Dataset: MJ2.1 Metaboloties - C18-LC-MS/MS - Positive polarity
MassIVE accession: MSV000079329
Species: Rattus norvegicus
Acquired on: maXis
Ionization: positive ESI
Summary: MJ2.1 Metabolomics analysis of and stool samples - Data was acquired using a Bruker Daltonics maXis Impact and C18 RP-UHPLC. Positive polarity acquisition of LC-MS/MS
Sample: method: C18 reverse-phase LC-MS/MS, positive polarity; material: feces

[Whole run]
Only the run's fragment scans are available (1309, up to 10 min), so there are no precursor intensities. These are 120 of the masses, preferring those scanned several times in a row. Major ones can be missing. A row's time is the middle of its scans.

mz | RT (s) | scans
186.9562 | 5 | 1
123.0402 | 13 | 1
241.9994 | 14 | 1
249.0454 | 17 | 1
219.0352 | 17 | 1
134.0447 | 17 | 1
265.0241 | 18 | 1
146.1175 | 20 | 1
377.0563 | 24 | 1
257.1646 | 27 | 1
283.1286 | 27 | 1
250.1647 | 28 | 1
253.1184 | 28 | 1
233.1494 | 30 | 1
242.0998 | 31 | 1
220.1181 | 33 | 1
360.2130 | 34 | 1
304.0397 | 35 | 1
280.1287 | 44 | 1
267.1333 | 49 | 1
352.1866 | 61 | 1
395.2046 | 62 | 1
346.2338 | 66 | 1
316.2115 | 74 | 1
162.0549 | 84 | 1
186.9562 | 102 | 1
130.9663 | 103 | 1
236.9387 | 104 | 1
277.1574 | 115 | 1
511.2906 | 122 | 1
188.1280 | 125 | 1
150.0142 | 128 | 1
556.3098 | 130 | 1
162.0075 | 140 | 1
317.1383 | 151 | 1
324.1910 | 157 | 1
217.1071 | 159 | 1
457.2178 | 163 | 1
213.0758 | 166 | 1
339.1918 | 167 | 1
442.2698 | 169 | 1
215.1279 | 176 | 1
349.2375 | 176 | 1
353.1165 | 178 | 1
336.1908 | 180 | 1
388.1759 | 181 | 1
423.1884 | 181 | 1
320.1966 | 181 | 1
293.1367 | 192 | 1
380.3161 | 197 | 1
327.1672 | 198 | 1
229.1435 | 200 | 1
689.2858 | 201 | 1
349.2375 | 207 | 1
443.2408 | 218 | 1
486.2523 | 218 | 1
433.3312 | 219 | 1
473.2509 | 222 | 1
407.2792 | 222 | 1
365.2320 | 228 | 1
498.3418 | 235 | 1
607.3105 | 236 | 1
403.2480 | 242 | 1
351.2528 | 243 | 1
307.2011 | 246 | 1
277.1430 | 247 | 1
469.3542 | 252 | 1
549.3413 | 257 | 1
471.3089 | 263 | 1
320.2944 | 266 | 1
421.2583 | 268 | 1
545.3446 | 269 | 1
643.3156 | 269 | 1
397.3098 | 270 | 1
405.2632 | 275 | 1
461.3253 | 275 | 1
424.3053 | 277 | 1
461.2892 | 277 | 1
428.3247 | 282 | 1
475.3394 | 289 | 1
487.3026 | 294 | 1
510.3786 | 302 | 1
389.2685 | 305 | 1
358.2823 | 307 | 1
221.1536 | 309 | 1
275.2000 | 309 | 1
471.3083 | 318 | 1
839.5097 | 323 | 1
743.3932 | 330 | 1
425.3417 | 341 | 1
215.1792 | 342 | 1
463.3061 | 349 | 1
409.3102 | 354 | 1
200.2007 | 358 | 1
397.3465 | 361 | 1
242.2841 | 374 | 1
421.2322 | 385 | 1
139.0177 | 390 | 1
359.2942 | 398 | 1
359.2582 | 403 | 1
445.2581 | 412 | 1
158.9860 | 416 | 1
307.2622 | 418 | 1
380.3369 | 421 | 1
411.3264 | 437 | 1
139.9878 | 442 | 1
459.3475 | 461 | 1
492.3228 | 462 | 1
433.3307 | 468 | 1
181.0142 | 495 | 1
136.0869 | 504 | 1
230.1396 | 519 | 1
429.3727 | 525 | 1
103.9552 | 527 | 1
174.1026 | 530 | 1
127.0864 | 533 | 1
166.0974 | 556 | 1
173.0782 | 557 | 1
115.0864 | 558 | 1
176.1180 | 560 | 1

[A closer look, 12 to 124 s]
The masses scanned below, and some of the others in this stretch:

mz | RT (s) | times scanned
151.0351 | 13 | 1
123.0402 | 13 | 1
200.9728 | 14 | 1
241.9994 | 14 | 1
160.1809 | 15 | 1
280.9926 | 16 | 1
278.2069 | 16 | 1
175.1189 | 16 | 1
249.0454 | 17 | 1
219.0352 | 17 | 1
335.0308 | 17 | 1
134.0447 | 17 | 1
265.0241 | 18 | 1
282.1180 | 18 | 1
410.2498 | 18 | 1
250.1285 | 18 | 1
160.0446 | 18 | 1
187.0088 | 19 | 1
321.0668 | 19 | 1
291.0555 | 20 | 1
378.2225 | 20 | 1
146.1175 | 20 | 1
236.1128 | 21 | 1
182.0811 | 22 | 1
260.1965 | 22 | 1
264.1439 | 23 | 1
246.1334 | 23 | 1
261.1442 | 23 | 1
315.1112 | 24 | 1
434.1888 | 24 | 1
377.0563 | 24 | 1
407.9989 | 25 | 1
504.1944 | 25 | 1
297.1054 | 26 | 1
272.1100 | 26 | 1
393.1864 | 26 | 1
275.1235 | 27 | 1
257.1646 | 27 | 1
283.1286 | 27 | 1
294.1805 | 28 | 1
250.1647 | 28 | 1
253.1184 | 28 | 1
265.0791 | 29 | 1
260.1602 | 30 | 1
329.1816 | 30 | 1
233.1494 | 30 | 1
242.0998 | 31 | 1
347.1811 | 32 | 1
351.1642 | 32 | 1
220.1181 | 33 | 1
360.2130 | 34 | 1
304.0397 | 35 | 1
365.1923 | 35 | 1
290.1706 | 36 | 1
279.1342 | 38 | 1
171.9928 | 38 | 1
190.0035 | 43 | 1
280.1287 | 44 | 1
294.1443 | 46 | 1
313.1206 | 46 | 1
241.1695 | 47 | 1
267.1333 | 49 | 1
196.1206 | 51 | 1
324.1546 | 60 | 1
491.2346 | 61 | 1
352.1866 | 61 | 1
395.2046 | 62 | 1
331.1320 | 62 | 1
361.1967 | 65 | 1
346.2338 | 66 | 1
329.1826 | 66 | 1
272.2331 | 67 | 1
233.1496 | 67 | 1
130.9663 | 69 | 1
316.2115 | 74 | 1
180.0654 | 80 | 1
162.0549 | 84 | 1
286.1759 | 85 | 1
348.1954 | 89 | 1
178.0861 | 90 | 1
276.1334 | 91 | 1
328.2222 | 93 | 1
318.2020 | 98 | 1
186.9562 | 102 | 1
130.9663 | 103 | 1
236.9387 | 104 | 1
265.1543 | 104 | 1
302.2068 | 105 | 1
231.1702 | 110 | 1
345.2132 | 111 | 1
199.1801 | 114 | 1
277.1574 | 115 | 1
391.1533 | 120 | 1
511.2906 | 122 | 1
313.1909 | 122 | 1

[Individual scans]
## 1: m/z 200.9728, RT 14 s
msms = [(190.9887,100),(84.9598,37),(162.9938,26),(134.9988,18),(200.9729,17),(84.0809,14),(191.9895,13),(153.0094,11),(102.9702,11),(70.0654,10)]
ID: Probably not a sample metabolite as such: magnesium adduct ion, MgC8H3NO2S+.

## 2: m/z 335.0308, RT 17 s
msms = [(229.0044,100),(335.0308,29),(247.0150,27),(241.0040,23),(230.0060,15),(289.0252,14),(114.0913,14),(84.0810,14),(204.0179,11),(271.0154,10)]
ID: Likely metal adduct ion.

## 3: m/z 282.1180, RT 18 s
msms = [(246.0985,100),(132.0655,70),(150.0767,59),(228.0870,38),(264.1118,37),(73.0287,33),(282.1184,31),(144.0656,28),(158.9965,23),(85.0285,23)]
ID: Ion formula probably C10H20NO8+.
Peak formulas, by exact mass: 282.1184 C10H20NO8+ (precursor); 228.0870 C10H14NO5+ loss of 3 H2O; 150.0767 C5H12NO4+ loss of C5H8O4; 144.0656 C6H10NO3+ loss of C4H10O5; 132.0655 C5H10NO3+ loss of C5H10O5; 85.0285 C4H5O2+ loss of C6H15NO6; 73.0287 C3H5O2+

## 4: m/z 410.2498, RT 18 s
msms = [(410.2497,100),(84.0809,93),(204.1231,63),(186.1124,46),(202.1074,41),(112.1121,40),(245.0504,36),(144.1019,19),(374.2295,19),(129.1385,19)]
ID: Neutral losses: 2 H2O to 374.2295. Small ions: 144.1019 C7H14NO2+, 129.1385 C7H17N2+, 112.1121 C7H14N+, 84.0809 C5H10N+. Tentative formulas, best first: C17H36N3O8+ 0.11.

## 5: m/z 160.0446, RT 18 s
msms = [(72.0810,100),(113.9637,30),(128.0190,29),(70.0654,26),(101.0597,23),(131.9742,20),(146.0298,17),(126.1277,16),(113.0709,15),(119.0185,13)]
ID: Neutral losses: CH4O to 128.0190. Small ions: 101.0597 C5H9O2+, 72.0810 C4H10N+, 70.0654 C4H8N+.

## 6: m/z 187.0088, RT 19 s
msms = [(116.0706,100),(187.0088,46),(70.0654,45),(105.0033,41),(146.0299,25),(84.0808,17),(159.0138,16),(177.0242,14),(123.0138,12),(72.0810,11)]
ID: Neutral losses: CO to 159.0138.

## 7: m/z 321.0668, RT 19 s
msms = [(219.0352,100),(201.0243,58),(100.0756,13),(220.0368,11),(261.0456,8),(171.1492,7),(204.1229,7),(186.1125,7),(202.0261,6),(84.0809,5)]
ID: Small ions: 100.0756 C5H10NO+.

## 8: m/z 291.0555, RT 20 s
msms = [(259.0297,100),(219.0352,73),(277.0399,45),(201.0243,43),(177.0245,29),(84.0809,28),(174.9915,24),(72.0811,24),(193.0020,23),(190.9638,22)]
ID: Neutral losses: CH4O to 259.0297. Small ions: 84.0809 C5H10N+, 72.0811 C4H10N+.

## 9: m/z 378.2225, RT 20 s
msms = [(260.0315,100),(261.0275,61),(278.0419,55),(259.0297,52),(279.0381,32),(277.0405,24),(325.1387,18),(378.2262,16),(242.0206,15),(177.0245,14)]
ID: Not annotated.

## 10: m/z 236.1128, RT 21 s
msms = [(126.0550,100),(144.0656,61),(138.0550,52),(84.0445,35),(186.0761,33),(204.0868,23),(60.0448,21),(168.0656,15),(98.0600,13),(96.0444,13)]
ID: Likely Methyl 2-acetamido-2-deoxy-glucopyranoside, COC1OC(CO)C(O)C(O)C1NC(C)=O or a close isomer (C9H17NO6, [M+H]+).
Peak formulas, by exact mass: 204.0868 C8H14NO5+ loss of CH4O; 186.0761 C8H12NO4+; 168.0656 C8H10NO3+; 144.0656 C6H10NO3+ loss of C3H8O3; 138.0550 C7H8NO2+; 126.0550 C6H8NO2+; 98.0600 C5H8NO+ loss of C4H10O5; 96.0444 C5H6NO+; 84.0445 C4H6NO+ loss of C5H12O5; 60.0448 C2H6NO+ loss of C7H12O5
Candidates for C9H17NO6 [M+H]+, with the chance of each: 0.30 Methyl 2-acetamido-2-deoxy-glucopyranoside, COC1OC(CO)C(O)C(O)C1NC(C)=O; 0.04 COC1OC(CO)C(O)C(NC(C)=O)C1O; 0.03 COC1OC(C(O)CO)C(O)C1NC(C)=O; 0.63 other

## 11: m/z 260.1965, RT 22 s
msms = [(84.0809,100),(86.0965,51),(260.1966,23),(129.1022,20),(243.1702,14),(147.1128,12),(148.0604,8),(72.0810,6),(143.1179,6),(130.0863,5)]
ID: Tentatively H-Lys-Leu-OH, CC(C)CC(NC(=O)C(N)CCCCN)C(=O)O or a related isomer (C12H25N3O3, [M+H]+).
Peak formulas, by exact mass: 260.1966 C12H26N3O3+ (precursor); 243.1702 C12H23N2O3+ loss of NH3; 147.1128 C6H15N2O2+ loss of C6H11NO; 143.1179 C7H15N2O+ loss of C5H11NO2; 130.0863 C6H12NO2+ loss of C6H14N2O; 129.1022 C6H13N2O+ loss of C6H13NO2; 86.0965 C5H12N+ loss of C7H14N2O3; 84.0809 C5H10N+ loss of C7H16N2O3; 72.0810 C4H10N+ loss of C8H16N2O3

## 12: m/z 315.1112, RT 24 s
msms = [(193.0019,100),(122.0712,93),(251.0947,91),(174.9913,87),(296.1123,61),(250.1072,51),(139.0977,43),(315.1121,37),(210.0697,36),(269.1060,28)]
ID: Likely metal adduct ion.

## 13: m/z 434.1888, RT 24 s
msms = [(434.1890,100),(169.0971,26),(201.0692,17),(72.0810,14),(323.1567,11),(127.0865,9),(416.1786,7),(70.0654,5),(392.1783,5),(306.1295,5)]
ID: Likely formula C17H31N5O4S2 ([M+H]+, ion C17H32N5O4S2+). Likely class: Carboxylic acids and derivatives.
Peak formulas, by exact mass: 434.1890 C17H32N5O4S2+ (precursor); 416.1786 C17H30N5O3S2+ loss of H2O; 392.1783 C15H30N5O3S2+ loss of C2H2O; 323.1567 C12H27N4O2S2+ loss of C5H5NO2; 306.1295 C12H24N3O2S2+ loss of C5H8N2O2; 169.0971 C8H13N2O2+; 127.0865 C6H11N2O+; 72.0810 C4H10N+; 70.0654 C4H8N+

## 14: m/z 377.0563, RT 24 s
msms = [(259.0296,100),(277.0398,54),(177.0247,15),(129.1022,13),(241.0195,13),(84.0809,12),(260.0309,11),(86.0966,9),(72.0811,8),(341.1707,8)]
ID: Small ions: 129.1022 C6H13N2O+, 86.0966 C5H12N+, 84.0809 C5H10N+, 72.0811 C4H10N+.

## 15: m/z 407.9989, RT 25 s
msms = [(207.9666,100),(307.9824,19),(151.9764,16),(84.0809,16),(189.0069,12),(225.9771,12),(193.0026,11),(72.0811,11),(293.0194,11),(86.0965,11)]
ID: Likely inorganic or metal-containing ion.

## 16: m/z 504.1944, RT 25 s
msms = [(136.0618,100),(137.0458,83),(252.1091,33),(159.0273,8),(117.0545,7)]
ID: Small ions: 137.0458 C5H5N4O+, 136.0618 C5H6N5+, 117.0545 C5H9O3+. Tentative formulas, best first: C19H30N5O11+ 0.21.

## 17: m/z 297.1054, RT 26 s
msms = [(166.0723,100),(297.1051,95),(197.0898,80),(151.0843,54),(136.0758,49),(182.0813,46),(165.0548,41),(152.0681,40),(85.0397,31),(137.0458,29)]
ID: Likely formula C11H18N2O6 ([M+Na]+, ion C11H18N2NaO6+). A better scan would help confirm this.
Peak formulas, by exact mass: 297.1051 C11H18N2NaO6+ (precursor); 197.0898 C7H14N2NaO3+ loss of C4H4O3; 182.0813 C9H12NO3+ loss of C2H6NNaO3; 165.0548 C9H9O3+; 152.0681 C6H11NNaO2+ loss of C5H7NO4; 151.0843 C6H12N2NaO+ loss of C5H6O5; 136.0758 C8H10NO+ loss of C3H8NNaO5; 85.0397 C3H5N2O+

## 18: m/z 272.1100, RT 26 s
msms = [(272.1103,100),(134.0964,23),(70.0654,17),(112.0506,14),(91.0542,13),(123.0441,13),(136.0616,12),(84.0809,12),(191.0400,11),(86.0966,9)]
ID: Ion formula probably C10H19NNaO6+. Another ion of the same compound would help confirm this.
Peak formulas, by exact mass: 272.1103 C10H19NNaO6+ (precursor); 134.0964 C9H12N+; 123.0441 C7H7O2+; 91.0542 C7H7+; 86.0966 C5H12N+ loss of C5H7NaO6; 84.0809 C5H10N+ loss of C5H9NaO6; 70.0654 C4H8N+

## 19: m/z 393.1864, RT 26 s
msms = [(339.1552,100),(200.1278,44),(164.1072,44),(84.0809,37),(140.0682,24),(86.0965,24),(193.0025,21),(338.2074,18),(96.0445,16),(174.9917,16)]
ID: Likely formula C16H28N2O9 ([M+H]+, ion C16H29N2O9+).
Peak formulas, by exact mass: 339.1552 C16H23N2O6+ loss of 3 H2O; 200.1278 C10H18NO3+ loss of C6H11NO6; 164.1072 C10H14NO+; 96.0445 C5H6NO+; 86.0965 C5H12N+; 84.0809 C5H10N+

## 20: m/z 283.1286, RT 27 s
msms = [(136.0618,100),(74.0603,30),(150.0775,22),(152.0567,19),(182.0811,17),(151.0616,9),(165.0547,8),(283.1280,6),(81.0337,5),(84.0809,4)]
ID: The ion is C13H19N2O5+.

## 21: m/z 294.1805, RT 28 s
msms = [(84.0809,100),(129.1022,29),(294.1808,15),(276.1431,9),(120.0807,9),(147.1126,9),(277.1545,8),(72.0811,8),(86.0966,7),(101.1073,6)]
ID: Tentatively Lysylphenylalanine, NCCCCC(N)C(=O)NC(Cc1ccccc1)C(=O)O or a related isomer (C15H23N3O3, [M+H]+).
Peak formulas, by exact mass: 294.1808 C15H24N3O3+ (precursor); 277.1545 C15H21N2O3+ loss of NH3; 147.1126 C6H15N2O2+ loss of C9H9NO; 129.1022 C6H13N2O+ loss of C9H11NO2; 120.0807 C8H10N+ loss of C7H14N2O3; 101.1073 C5H13N2+ loss of C10H11NO3; 86.0966 C5H12N+; 84.0809 C5H10N+; 72.0811 C4H10N+

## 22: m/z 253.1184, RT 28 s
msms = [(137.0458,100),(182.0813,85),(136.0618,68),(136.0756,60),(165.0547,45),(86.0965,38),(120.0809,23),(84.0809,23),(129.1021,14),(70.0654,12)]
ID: Likely formula C12H16N2O4 ([M+H]+, ion C12H17N2O4+).
Peak formulas, by exact mass: 182.0813 C9H12NO3+ loss of C3H5NO; 165.0547 C9H9O3+ loss of C3H8N2O; 136.0756 C8H10NO+ loss of C4H7NO3; 129.1021 C6H13N2O+ loss of C6H4O3; 120.0809 C8H10N+ loss of C4H7NO4; 86.0965 C5H12N+ loss of C7H5NO4; 84.0809 C5H10N+ loss of C7H7NO4; 70.0654 C4H8N+ loss of C8H9NO4
Candidates for C12H16N2O4 [M+H]+, with the chance of each: 0.45 CC(N)C(=O)NC(Cc1ccc(O)cc1)C(=O)O; 0.10 H-Beta-Ala-Tyr-OH, NCCC(=O)NC(Cc1ccc(O)cc1)C(=O)O; 0.04 CNCC(=O)NC(Cc1ccc(O)cc1)C(=O)O; 0.41 other

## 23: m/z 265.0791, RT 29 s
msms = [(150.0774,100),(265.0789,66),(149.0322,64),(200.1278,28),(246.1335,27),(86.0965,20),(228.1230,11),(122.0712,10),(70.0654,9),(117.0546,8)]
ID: The ion is C10H14N2NaO5+.

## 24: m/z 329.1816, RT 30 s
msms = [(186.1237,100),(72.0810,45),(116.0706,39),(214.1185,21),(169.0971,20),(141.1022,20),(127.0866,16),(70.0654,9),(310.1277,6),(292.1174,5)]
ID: Tentatively Asn-Val-Pro, CC(C)C(NC(=O)C(N)CC(N)=O)C(=O)N1CCCC1C(=O)O or a related isomer (C14H24N4O5, [M+H]+).
Peak formulas, by exact mass: 214.1185 C9H16N3O3+ loss of C5H9NO2; 186.1237 C8H16N3O2+ loss of C6H9NO3; 169.0971 C8H13N2O2+ loss of C6H12N2O3; 141.1022 C7H13N2O+ loss of C7H12N2O4; 127.0866 C6H11N2O+; 116.0706 C5H10NO2+; 72.0810 C4H10N+; 70.0654 C4H8N+

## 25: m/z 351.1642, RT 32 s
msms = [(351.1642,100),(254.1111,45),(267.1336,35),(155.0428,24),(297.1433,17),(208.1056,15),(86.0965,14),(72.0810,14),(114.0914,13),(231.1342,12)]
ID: Elutes with scan 24, and together they fit one molecule, C14H24N4O5, as [M+H]+ there and [M+Na]+ here. The ion is then C14H24N4NaO5+.
Peak formulas, by exact mass: 351.1642 C14H24N4NaO5+ (precursor); 267.1336 C13H19N2O4+ loss of CH5N2NaO; 254.1111 C9H17N3NaO4+ loss of C5H7NO; 231.1342 C10H19N2O4+ loss of C4H5N2NaO; 208.1056 C8H15N3NaO2+ loss of C6H9NO3; 155.0428 C4H8N2NaO3+ loss of C10H16N2O2; 114.0914 C6H12NO+; 86.0965 C5H12N+; 72.0810 C4H10N+

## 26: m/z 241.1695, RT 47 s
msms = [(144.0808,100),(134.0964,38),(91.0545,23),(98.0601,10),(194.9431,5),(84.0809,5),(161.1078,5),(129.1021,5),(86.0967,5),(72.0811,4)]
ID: Likely formula C16H20N2 ([M+H]+, ion C16H21N2+).
Peak formulas, by exact mass: 161.1078 C10H13N2+ loss of C6H8; 144.0808 C10H10N+ loss of C6H11N; 134.0964 C9H12N+ loss of C7H9N; 91.0545 C7H7+ loss of C9H14N2; 86.0967 C5H12N+ loss of C11H9N; 84.0809 C5H10N+ loss of C11H11N; 72.0811 C4H10N+ loss of C12H11N
Candidates for C16H20N2 [M+H]+, with the chance of each: 0.32 Benzathine, c1ccc(CNCCNCc2ccccc2)cc1; 0.03 DALT, C=CCN(CC=C)CCc1c[nH]c2ccccc12; 0.65 other

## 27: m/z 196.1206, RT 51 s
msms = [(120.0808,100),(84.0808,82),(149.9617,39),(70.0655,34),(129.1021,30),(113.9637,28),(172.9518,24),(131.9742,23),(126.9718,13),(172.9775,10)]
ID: Small ions: 129.1021 C6H13N2O+, 120.0808 C8H10N+.

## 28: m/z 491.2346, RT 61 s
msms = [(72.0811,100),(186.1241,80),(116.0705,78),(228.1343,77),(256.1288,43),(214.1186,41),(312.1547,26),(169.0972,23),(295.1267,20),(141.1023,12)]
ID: Small ions: 169.0972 C8H13N2O2+, 141.1023 C7H13N2O+, 116.0705 C5H10NO2+, 72.0811 C4H10N+. Tentative formulas, best first: C20H35N4O10+ 0.17.

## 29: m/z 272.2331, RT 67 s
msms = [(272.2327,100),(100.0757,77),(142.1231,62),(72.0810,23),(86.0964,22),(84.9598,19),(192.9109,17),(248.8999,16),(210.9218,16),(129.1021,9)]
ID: The ion is C14H30N3O2+.
Peak formulas, by exact mass: 272.2327 C14H30N3O2+ (precursor); 142.1231 C8H16NO+ loss of C6H14N2O; 129.1021 C6H13N2O+ loss of C8H17NO; 100.0757 C5H10NO+ loss of C9H20N2O; 86.0964 C5H12N+ loss of C9H18N2O2; 72.0810 C4H10N+

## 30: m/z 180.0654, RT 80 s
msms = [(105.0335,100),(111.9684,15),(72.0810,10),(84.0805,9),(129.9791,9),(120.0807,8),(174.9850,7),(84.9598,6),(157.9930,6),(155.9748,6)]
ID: The ion is C9H10NO3+.
Peak formulas, by exact mass: 105.0335 C7H5O+ loss of C2H5NO2

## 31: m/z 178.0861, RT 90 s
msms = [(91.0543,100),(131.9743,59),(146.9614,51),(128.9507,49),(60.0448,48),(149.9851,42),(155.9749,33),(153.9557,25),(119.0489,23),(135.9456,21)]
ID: The ion is C10H12NO2+. Much of the strong signal is not assigned to this ion.

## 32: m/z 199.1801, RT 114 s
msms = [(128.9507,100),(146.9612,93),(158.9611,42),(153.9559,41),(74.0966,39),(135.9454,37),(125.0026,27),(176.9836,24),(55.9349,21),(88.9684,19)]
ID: Likely formula C11H22N2O ([M+H]+, ion C11H23N2O+). Much of the strong signal is not assigned to this ion.

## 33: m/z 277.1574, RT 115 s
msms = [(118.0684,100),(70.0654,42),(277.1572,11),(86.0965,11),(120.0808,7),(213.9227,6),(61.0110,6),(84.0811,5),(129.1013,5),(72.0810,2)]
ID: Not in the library, but it fragments like Met-Leu (CSCCC(N)C(=O)NC(CC(C)C)C(=O)O) offset by +14.0157 = +CH2. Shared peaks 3, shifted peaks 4. Ion C12H25N2O3S+, neutral C12H24N2O3S. Likely change: one more CH2 (methylated form or homolog). The link is tentative.
Peak formulas, by exact mass: 277.1572 C12H25N2O3S+ (precursor); 120.0808 C8H10N+; 118.0684 C5H12NS+ loss of C7H13NO3; 86.0965 C5H12N+ loss of C7H13NO3S; 84.0811 C5H10N+ loss of C7H15NO3S; 70.0654 C4H8N+; 61.0110 C2H5S+

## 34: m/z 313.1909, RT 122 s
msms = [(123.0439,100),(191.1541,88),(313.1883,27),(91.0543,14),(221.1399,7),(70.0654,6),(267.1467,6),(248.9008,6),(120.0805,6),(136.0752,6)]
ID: The ion is C19H25N2O2+.
Peak formulas, by exact mass: 313.1883 C19H25N2O2+ (precursor); 191.1541 C12H19N2+ loss of C7H6O2; 136.0752 C8H10NO+ loss of C11H15NO; 123.0439 C7H7O2+ loss of C12H18N2; 120.0805 C8H10N+ loss of C11H15NO2; 91.0543 C7H7+; 70.0654 C4H8N+

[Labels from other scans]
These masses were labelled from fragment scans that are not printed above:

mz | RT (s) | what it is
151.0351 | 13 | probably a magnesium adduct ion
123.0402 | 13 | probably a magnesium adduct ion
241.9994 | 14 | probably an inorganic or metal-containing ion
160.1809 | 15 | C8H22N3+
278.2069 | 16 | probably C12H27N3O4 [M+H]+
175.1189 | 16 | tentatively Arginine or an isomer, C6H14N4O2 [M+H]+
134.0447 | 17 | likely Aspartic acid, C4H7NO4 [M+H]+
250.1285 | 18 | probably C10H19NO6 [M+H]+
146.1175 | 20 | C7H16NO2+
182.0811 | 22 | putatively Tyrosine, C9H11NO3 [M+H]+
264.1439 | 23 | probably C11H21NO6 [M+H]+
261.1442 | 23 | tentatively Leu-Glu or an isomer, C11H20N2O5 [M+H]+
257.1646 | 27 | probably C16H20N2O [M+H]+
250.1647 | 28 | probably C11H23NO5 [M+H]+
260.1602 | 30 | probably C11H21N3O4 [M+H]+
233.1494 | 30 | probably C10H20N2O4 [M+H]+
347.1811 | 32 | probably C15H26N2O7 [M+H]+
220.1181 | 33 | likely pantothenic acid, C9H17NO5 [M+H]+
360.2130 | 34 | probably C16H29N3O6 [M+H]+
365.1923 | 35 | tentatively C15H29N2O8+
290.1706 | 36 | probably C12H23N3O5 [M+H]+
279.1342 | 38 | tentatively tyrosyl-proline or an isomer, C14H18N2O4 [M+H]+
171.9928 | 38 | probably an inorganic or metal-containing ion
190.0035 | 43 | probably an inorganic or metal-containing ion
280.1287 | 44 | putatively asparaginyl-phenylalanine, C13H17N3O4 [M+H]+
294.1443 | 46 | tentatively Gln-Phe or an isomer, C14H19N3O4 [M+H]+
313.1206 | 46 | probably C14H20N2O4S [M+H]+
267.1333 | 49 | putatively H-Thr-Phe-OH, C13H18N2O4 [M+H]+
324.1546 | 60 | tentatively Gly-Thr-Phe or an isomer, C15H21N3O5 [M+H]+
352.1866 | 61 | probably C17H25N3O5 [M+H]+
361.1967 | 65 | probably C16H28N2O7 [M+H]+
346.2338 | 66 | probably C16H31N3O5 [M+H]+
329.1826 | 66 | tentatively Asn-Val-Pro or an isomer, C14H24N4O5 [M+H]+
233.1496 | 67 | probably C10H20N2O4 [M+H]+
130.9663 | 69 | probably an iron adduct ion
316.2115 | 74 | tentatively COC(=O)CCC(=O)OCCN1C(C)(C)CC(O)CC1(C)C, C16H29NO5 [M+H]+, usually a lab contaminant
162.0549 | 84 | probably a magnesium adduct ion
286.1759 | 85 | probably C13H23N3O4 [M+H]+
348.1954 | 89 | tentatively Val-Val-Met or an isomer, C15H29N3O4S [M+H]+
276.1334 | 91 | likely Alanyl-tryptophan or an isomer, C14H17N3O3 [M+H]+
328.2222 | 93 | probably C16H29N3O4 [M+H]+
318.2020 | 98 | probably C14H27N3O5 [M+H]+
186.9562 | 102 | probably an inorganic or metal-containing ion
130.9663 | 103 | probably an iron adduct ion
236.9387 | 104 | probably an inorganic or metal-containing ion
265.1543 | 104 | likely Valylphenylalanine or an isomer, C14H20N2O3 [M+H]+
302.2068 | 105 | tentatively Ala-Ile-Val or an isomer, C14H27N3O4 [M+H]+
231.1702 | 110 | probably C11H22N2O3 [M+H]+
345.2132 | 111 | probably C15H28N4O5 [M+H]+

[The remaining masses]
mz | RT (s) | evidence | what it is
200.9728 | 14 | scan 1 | probably a magnesium adduct ion
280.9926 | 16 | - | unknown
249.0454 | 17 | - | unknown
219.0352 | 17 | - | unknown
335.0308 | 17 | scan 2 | probably a metal adduct ion
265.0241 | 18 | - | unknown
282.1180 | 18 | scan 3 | tentatively C10H20NO8+
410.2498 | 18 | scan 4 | unknown
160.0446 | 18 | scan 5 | unknown
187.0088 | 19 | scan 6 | unknown
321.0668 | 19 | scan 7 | unknown
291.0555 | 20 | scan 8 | unknown
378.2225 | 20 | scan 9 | unknown
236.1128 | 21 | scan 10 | likely Methyl 2-acetamido-2-deoxy-glucopyranoside or an isomer, C9H17NO6 [M+H]+
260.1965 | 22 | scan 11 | tentatively H-Lys-Leu-OH or an isomer, C12H25N3O3 [M+H]+
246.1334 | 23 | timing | probably [M+H-H2O]+ of the molecule that gives 264.1439 (C11H21NO6)
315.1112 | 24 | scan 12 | probably a metal adduct ion
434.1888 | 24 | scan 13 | probably C17H31N5O4S2 [M+H]+
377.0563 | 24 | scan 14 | unknown
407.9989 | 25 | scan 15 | probably an inorganic or metal-containing ion
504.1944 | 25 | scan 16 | unknown
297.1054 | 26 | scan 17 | probably C11H18N2O6 [M+Na]+
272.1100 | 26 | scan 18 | tentatively C10H19NNaO6+
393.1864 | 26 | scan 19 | probably C16H28N2O9 [M+H]+
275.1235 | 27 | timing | probably [M+H]+ of the molecule that gives 297.1054 (C11H18N2O6)
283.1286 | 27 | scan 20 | probably C13H19N2O5+
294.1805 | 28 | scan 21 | tentatively Lysylphenylalanine or an isomer, C15H23N3O3 [M+H]+
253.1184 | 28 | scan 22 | probably C12H16N2O4 [M+H]+
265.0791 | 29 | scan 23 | probably C10H14N2NaO5+
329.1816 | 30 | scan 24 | tentatively Asn-Val-Pro or an isomer, C14H24N4O5 [M+H]+
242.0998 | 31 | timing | probably [M+Na]+ of the molecule that gives 220.1181 (likely pantothenic acid)
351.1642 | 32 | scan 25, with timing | probably [M+Na]+ of the molecule that gives 329.1816 (tentatively Asn-Val-Pro or an isomer)
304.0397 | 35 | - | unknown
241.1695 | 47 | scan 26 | probably C16H20N2 [M+H]+
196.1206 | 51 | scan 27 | unknown
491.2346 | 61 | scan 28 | unknown
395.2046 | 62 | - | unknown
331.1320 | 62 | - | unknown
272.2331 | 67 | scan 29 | C14H30N3O2+
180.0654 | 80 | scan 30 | C9H10NO3+
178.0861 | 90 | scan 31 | probably C10H12NO2+ (the spectrum may be mixed)
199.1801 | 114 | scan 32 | probably C11H22N2O [M+H]+ (the spectrum may be mixed)
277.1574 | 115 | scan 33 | C12H25N2O3S+
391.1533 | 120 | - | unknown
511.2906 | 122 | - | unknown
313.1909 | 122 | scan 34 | C19H25N2O2+

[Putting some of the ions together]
- At 23 s, 2 masses probably come from one molecule, C11H21NO6: 264.1439 [M+H]+ and 246.1334 [M+H-H2O]+.
- At 26 s, 2 masses probably come from one molecule, C11H18N2O6: 297.1054 [M+Na]+ and 275.1235 [M+H]+.
- At 30 s, 2 masses probably come from one molecule, tentatively Asn-Val-Pro or an isomer (C14H24N4O5): 329.1816 [M+H]+ and 351.1642 [M+Na]+.
- At 33 s, 2 masses probably come from one molecule, likely pantothenic acid (C9H17NO5): 220.1181 [M+H]+ and 242.0998 [M+Na]+.